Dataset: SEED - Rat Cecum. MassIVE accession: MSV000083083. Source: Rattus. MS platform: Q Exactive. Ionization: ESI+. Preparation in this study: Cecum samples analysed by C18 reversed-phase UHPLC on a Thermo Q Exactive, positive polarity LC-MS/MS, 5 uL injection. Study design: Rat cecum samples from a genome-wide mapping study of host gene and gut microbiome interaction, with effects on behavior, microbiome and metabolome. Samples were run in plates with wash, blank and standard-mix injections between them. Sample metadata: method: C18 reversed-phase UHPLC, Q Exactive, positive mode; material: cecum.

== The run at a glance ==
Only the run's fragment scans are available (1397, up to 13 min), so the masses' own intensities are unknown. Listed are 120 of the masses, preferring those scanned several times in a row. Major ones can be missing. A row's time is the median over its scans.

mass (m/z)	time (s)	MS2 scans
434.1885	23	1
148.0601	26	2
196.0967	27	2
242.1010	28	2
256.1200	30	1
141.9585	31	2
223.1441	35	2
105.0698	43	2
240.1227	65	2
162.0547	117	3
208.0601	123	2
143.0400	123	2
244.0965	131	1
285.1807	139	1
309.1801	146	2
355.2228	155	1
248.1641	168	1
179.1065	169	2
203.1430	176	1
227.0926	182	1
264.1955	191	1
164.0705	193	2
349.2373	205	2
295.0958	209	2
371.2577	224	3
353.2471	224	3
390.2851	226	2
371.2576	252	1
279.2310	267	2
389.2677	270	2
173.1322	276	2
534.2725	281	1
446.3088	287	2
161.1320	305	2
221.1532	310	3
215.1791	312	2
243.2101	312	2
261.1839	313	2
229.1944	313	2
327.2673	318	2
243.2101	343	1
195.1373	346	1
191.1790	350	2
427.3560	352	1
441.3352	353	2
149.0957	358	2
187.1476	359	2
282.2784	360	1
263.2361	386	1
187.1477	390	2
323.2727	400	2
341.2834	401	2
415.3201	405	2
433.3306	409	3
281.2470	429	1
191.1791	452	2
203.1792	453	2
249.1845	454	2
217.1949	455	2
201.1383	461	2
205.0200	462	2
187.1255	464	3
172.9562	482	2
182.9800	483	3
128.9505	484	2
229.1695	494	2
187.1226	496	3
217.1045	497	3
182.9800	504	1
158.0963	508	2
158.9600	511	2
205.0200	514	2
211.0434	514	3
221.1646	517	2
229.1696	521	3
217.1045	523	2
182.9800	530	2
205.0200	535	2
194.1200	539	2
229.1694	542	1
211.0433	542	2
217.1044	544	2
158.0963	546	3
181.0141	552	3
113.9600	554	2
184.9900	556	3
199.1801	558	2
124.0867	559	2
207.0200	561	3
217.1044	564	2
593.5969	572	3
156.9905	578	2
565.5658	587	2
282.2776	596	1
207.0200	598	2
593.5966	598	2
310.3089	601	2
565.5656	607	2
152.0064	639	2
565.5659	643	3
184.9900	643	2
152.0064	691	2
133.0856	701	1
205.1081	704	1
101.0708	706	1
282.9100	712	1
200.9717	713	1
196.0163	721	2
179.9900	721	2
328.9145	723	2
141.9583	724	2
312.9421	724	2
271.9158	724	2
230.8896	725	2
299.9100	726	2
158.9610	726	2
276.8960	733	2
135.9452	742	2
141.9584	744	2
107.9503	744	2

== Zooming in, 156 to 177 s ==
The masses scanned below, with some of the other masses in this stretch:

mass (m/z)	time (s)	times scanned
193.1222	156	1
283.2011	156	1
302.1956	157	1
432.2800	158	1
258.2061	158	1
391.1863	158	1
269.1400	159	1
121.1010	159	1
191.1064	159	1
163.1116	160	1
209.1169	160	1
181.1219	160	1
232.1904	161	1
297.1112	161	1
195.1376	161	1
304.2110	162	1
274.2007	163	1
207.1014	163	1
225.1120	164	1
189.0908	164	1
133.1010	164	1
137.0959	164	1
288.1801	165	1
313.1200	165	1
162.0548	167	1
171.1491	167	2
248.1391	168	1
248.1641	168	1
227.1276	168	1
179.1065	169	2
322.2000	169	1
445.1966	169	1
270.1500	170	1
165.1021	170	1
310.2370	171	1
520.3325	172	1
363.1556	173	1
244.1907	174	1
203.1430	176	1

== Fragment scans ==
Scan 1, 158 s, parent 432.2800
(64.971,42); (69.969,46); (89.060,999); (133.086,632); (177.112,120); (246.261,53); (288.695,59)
[M+NH4]+ of C18H38O10, probably Nonaethylene glycol, OCCOCCOCCOCCOCCOCCOCCOCCOCCO. Class: Organooxygen compounds.
Assigned peaks: 177.112: C8H17O4+; 133.086: C6H13O3+; 89.060: C4H9O2+
Structure candidates for C18H38O10 [M+NH4]+, most likely first: Nonaethylene glycol, OCCOCCOCCOCCOCCOCCOCCOCCOCCO, p=0.86; something else, p=0.14

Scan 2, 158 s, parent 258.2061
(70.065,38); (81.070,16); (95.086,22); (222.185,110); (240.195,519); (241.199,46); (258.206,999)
Likely formula C14H27NO3 ([M+H]+, ion C14H28NO3+).
Assigned peaks: 258.206: precursor; 240.195: C14H26NO2+; 222.185: C14H24NO+; 95.086: C7H11+; 70.065: C4H8N+
Structure candidates for C14H27NO3 [M+H]+, most likely first: CC1NC(CCCCCCCC(=O)O)CCC1O, p=0.21; something else, p=0.79

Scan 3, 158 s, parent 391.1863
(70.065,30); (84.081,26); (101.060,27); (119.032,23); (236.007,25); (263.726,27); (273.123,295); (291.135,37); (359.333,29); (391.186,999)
Small ions: 101.060 C5H9O2+, 84.081 C5H10N+, 70.065 C4H8N+.

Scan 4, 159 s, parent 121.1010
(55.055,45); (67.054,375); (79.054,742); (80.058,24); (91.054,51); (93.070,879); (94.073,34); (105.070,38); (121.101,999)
Composition C9H13+; not identified further.
Assigned peaks: 121.101: precursor; 105.070: C8H9+; 93.070: C7H9+; 91.054: C7H7+; 79.054: C6H7+; 67.054: C5H7+; 55.055: C4H7+

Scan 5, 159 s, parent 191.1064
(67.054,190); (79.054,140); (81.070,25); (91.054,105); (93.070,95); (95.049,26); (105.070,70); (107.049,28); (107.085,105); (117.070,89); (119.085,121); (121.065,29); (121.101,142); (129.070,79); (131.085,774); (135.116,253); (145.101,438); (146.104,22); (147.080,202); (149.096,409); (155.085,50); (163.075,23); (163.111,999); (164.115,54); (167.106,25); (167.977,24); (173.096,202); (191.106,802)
Composition C12H15O2+; not identified further.
Assigned peaks: 191.106: precursor; 173.096: C12H13O+; 163.111: C11H15O+; 155.085: C12H11+; 149.096: C10H13O+; 147.080: C10H11O+; 145.101: C11H13+; 135.116: C10H15+; 131.085: C10H11+; 129.070: C10H9+; 121.101: C9H13+; 119.085: C9H11+; 117.070: C9H9+; 107.085: C8H11+; 105.070: C8H9+; 93.070: C7H9+; 91.054: C7H7+; 79.054: C6H7+; 67.054: C5H7+

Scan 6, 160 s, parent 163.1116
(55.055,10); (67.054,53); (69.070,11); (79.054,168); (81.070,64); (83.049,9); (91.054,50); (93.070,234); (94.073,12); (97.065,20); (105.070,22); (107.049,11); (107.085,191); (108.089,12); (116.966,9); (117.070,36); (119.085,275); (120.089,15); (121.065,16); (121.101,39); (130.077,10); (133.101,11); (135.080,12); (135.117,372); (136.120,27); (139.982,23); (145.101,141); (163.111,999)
Composition C11H15O+; not identified further.
Assigned peaks: 163.111: precursor; 145.101: C11H13+; 135.117: C10H15+; 121.101: C9H13+; 121.065: C8H9O+; 119.085: C9H11+; 117.070: C9H9+; 107.085: C8H11+; 105.070: C8H9+; 97.065: C6H9O+; 93.070: C7H9+; 91.054: C7H7+; 81.070: C6H9+; 79.054: C6H7+; 67.054: C5H7+

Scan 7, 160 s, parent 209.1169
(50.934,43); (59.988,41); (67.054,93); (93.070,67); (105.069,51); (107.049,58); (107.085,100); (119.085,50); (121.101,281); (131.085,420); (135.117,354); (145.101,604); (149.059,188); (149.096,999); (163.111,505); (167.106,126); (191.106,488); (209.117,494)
Tentatively 12-hydroxyjasmonic acid, O=C(O)CC1CCC(=O)C1CC=CCCO or a related isomer (C12H18O4, [M+H-H2O]+).
Assigned peaks: 209.117: precursor; 191.106: C12H15O2+; 167.106: C10H15O2+; 163.111: C11H15O+; 149.096: C10H13O+; 149.059: C9H9O2+; 145.101: C11H13+; 135.117: C10H15+; 131.085: C10H11+; 121.101: C9H13+; 119.085: C9H11+; 107.085: C8H11+; 107.049: C7H7O+; 105.069: C8H9+; 93.070: C7H9+; 67.054: C5H7+
Structure candidates for C12H18O4 [M+H-H2O]+, most likely first: 12-hydroxyjasmonic acid, O=C(O)CC1CCC(=O)C1CC=CCCO, p=0.22; 4'-hydroxyjasmonic acid, CC(O)C=CCC1C(=O)CCC1CC(=O)O, p=0.06; something else, p=0.72

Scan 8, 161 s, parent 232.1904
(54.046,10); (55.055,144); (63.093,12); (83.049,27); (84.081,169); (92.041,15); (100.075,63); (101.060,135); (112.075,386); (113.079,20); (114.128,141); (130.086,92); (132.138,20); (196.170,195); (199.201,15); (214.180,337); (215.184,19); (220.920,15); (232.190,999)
Likely formula C12H25NO3 ([M+H]+, ion C12H26NO3+).
Assigned peaks: 232.190: precursor; 214.180: C12H24NO2+; 196.170: C12H22NO+; 132.138: C7H18NO+; 130.086: C6H12NO2+; 114.128: C7H16N+; 112.075: C6H10NO+; 101.060: C5H9O2+; 100.075: C5H10NO+; 84.081: C5H10N+; 83.049: C5H7O+; 55.055: C4H7+

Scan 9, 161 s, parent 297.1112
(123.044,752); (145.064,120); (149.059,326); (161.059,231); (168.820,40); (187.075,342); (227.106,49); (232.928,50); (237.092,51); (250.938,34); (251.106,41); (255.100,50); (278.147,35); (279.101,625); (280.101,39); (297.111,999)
Composition C18H17O4+; not identified further.
Assigned peaks: 297.111: precursor; 279.101: C18H15O3+; 251.106: C17H15O2+; 227.106: C15H15O2+; 187.075: C12H11O2+; 161.059: C10H9O2+; 149.059: C9H9O2+; 145.064: C10H9O+; 123.044: C7H7O2+

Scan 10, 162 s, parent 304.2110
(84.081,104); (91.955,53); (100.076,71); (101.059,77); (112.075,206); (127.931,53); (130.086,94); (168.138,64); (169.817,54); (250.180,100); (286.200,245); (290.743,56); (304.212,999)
Likely formula C15H29NO5 ([M+H]+, ion C15H30NO5+).
Assigned peaks: 304.212: precursor; 286.200: C15H28NO4+; 250.180: C15H24NO2+; 168.138: C10H18NO+; 130.086: C6H12NO2+; 112.075: C6H10NO+; 101.059: C5H9O2+; 100.076: C5H10NO+; 84.081: C5H10N+

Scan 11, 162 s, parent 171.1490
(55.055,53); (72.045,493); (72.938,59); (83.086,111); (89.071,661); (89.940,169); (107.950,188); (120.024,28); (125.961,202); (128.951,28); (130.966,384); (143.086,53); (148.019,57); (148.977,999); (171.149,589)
Ion formula probably C9H19N2O+.

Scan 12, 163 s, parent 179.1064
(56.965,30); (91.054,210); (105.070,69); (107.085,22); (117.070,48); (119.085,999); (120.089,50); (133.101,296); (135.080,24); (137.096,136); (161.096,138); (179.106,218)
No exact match. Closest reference: 3-hydroxy-4,6-nonadienoic acid, CCC=CC=CC(O)CC(=O)O ([M+H-H2O]+ 153.0910), shifted by +26.0157 (+C2H2). That gives C11H15O2+. Most simply C2H2 more (two carbons and a double bond), position undetermined. The scaffold is a hypothesis.
Assigned peaks: 179.106: precursor; 161.096: C11H13O+; 137.096: C9H13O+; 135.080: C9H11O+; 133.101: C10H13+; 119.085: C9H11+; 117.070: C9H9+; 107.085: C8H11+; 105.070: C8H9+; 91.054: C7H7+

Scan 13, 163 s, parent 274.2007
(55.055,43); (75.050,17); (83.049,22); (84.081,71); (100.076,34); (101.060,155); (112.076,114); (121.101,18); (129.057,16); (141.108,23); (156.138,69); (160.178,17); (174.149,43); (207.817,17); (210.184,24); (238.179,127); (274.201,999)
Composition C14H28NO4+; not identified further. Class: Fatty Acyls.
Assigned peaks: 274.201: precursor; 238.179: C14H24NO2+; 210.184: C13H24NO+; 174.149: C9H20NO2+; 156.138: C9H18NO+; 121.101: C9H13+; 112.076: C6H10NO+; 101.060: C5H9O2+; 100.076: C5H10NO+; 84.081: C5H10N+; 83.049: C5H7O+; 55.055: C4H7+

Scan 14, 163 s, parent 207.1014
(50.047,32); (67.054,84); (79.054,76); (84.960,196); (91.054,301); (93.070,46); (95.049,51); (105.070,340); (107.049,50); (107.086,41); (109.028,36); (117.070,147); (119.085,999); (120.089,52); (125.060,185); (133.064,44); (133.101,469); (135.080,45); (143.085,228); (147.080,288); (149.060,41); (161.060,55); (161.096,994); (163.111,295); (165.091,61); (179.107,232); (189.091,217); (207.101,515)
Level 3: related to the [M+H]+ ion of 2-Methyl-3-methoxy-4-phenylbutyric acid, COC(Cc1ccccc1)C(C)C(=O)O, with -H2 (-2.0157 Da). Ion C12H15O3+, neutral C12H14O3. The scaffold is a hypothesis.
Assigned peaks: 207.101: precursor; 189.091: C12H13O2+; 179.107: C11H15O2+; 165.091: C10H13O2+; 163.111: C11H15O+; 161.096: C11H13O+; 161.060: C10H9O2+; 149.060: C9H9O2+; 147.080: C10H11O+; 143.085: C11H11+; 133.101: C10H13+; 119.085: C9H11+; 117.070: C9H9+; 107.086: C8H11+; 107.049: C7H7O+; 105.070: C8H9+; 93.070: C7H9+; 91.054: C7H7+; 79.054: C6H7+; 67.054: C5H7+

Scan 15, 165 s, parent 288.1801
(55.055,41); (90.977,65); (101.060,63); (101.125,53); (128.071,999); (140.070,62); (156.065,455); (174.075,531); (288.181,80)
Likely formula C14H25NO5 ([M+H]+, ion C14H26NO5+). Class: Carboxylic acids and derivatives.
Assigned peaks: 288.181: precursor; 174.075: C7H12NO4+; 156.065: C7H10NO3+; 140.070: C7H10NO2+; 128.071: C6H10NO2+; 101.060: C5H9O2+; 55.055: C4H7+

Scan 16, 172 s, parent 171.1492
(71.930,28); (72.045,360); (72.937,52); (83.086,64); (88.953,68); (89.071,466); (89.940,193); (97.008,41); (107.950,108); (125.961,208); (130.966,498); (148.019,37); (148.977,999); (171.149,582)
Ion formula probably C9H19N2O+. Much of the strong signal is not assigned to this ion.

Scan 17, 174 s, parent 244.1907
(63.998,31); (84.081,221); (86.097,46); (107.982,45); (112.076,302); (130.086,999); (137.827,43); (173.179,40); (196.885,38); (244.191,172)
Likely formula C13H25NO3 ([M+H]+, ion C13H26NO3+).
Assigned peaks: 244.191: precursor; 130.086: C6H12NO2+; 112.076: C6H10NO+; 86.097: C5H12N+; 84.081: C5H10N+

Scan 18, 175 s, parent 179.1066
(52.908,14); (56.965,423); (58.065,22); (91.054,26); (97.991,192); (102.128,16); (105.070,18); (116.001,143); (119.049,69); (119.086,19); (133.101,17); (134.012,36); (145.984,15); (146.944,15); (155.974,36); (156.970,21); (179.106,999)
Composition C11H15O2+; not identified further. This scan alone may not settle the call.

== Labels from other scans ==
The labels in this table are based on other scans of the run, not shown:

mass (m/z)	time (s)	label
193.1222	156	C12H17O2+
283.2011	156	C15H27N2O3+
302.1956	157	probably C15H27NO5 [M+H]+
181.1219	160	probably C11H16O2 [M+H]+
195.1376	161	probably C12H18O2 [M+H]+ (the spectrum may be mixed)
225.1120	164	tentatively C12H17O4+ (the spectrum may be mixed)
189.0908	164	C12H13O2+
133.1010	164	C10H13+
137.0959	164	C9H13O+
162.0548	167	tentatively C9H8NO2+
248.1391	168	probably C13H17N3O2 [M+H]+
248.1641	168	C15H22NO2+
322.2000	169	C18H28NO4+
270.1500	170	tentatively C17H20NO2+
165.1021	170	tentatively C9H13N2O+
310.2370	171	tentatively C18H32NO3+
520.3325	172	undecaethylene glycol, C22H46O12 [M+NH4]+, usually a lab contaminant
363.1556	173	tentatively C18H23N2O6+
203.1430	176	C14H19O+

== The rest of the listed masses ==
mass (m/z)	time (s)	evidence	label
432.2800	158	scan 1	likely Nonaethylene glycol, C18H38O10 [M+NH4]+, usually a lab contaminant
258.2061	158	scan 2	probably C14H27NO3 [M+H]+
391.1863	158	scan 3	unknown
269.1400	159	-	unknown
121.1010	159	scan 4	C9H13+
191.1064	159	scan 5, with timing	probably [M+H-2H2O]+ of the molecule that gives 209.1169 (tentatively 12-hydroxyjasmonic acid or an isomer)
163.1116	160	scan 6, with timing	probably [M+H-H2O]+ of the molecule that gives 181.1219 (C11H16O2)
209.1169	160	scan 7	tentatively 12-hydroxyjasmonic acid or an isomer, C12H18O4 [M+H-H2O]+
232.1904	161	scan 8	probably C12H25NO3 [M+H]+
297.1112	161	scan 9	C18H17O4+
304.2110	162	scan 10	probably C15H29NO5 [M+H]+
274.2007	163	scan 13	C14H28NO4+
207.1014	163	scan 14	probably C12H14O3 [M+H]+
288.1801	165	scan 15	probably C14H25NO5 [M+H]+
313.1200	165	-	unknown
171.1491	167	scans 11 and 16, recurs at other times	tentatively C9H19N2O+ (perhaps background, or a peak's tail)
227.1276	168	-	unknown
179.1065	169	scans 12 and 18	C11H15O2+
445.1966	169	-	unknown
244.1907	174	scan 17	probably C13H25NO3 [M+H]+

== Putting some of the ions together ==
- At 160 s, 2 masses probably come from one molecule, tentatively 12-hydroxyjasmonic acid or an isomer (C12H18O4): 209.1169 [M+H-H2O]+ and 191.1064 [M+H-2H2O]+.
- At 160 s, 2 masses probably come from one molecule, C11H16O2: 181.1219 [M+H]+ and 163.1116 [M+H-H2O]+.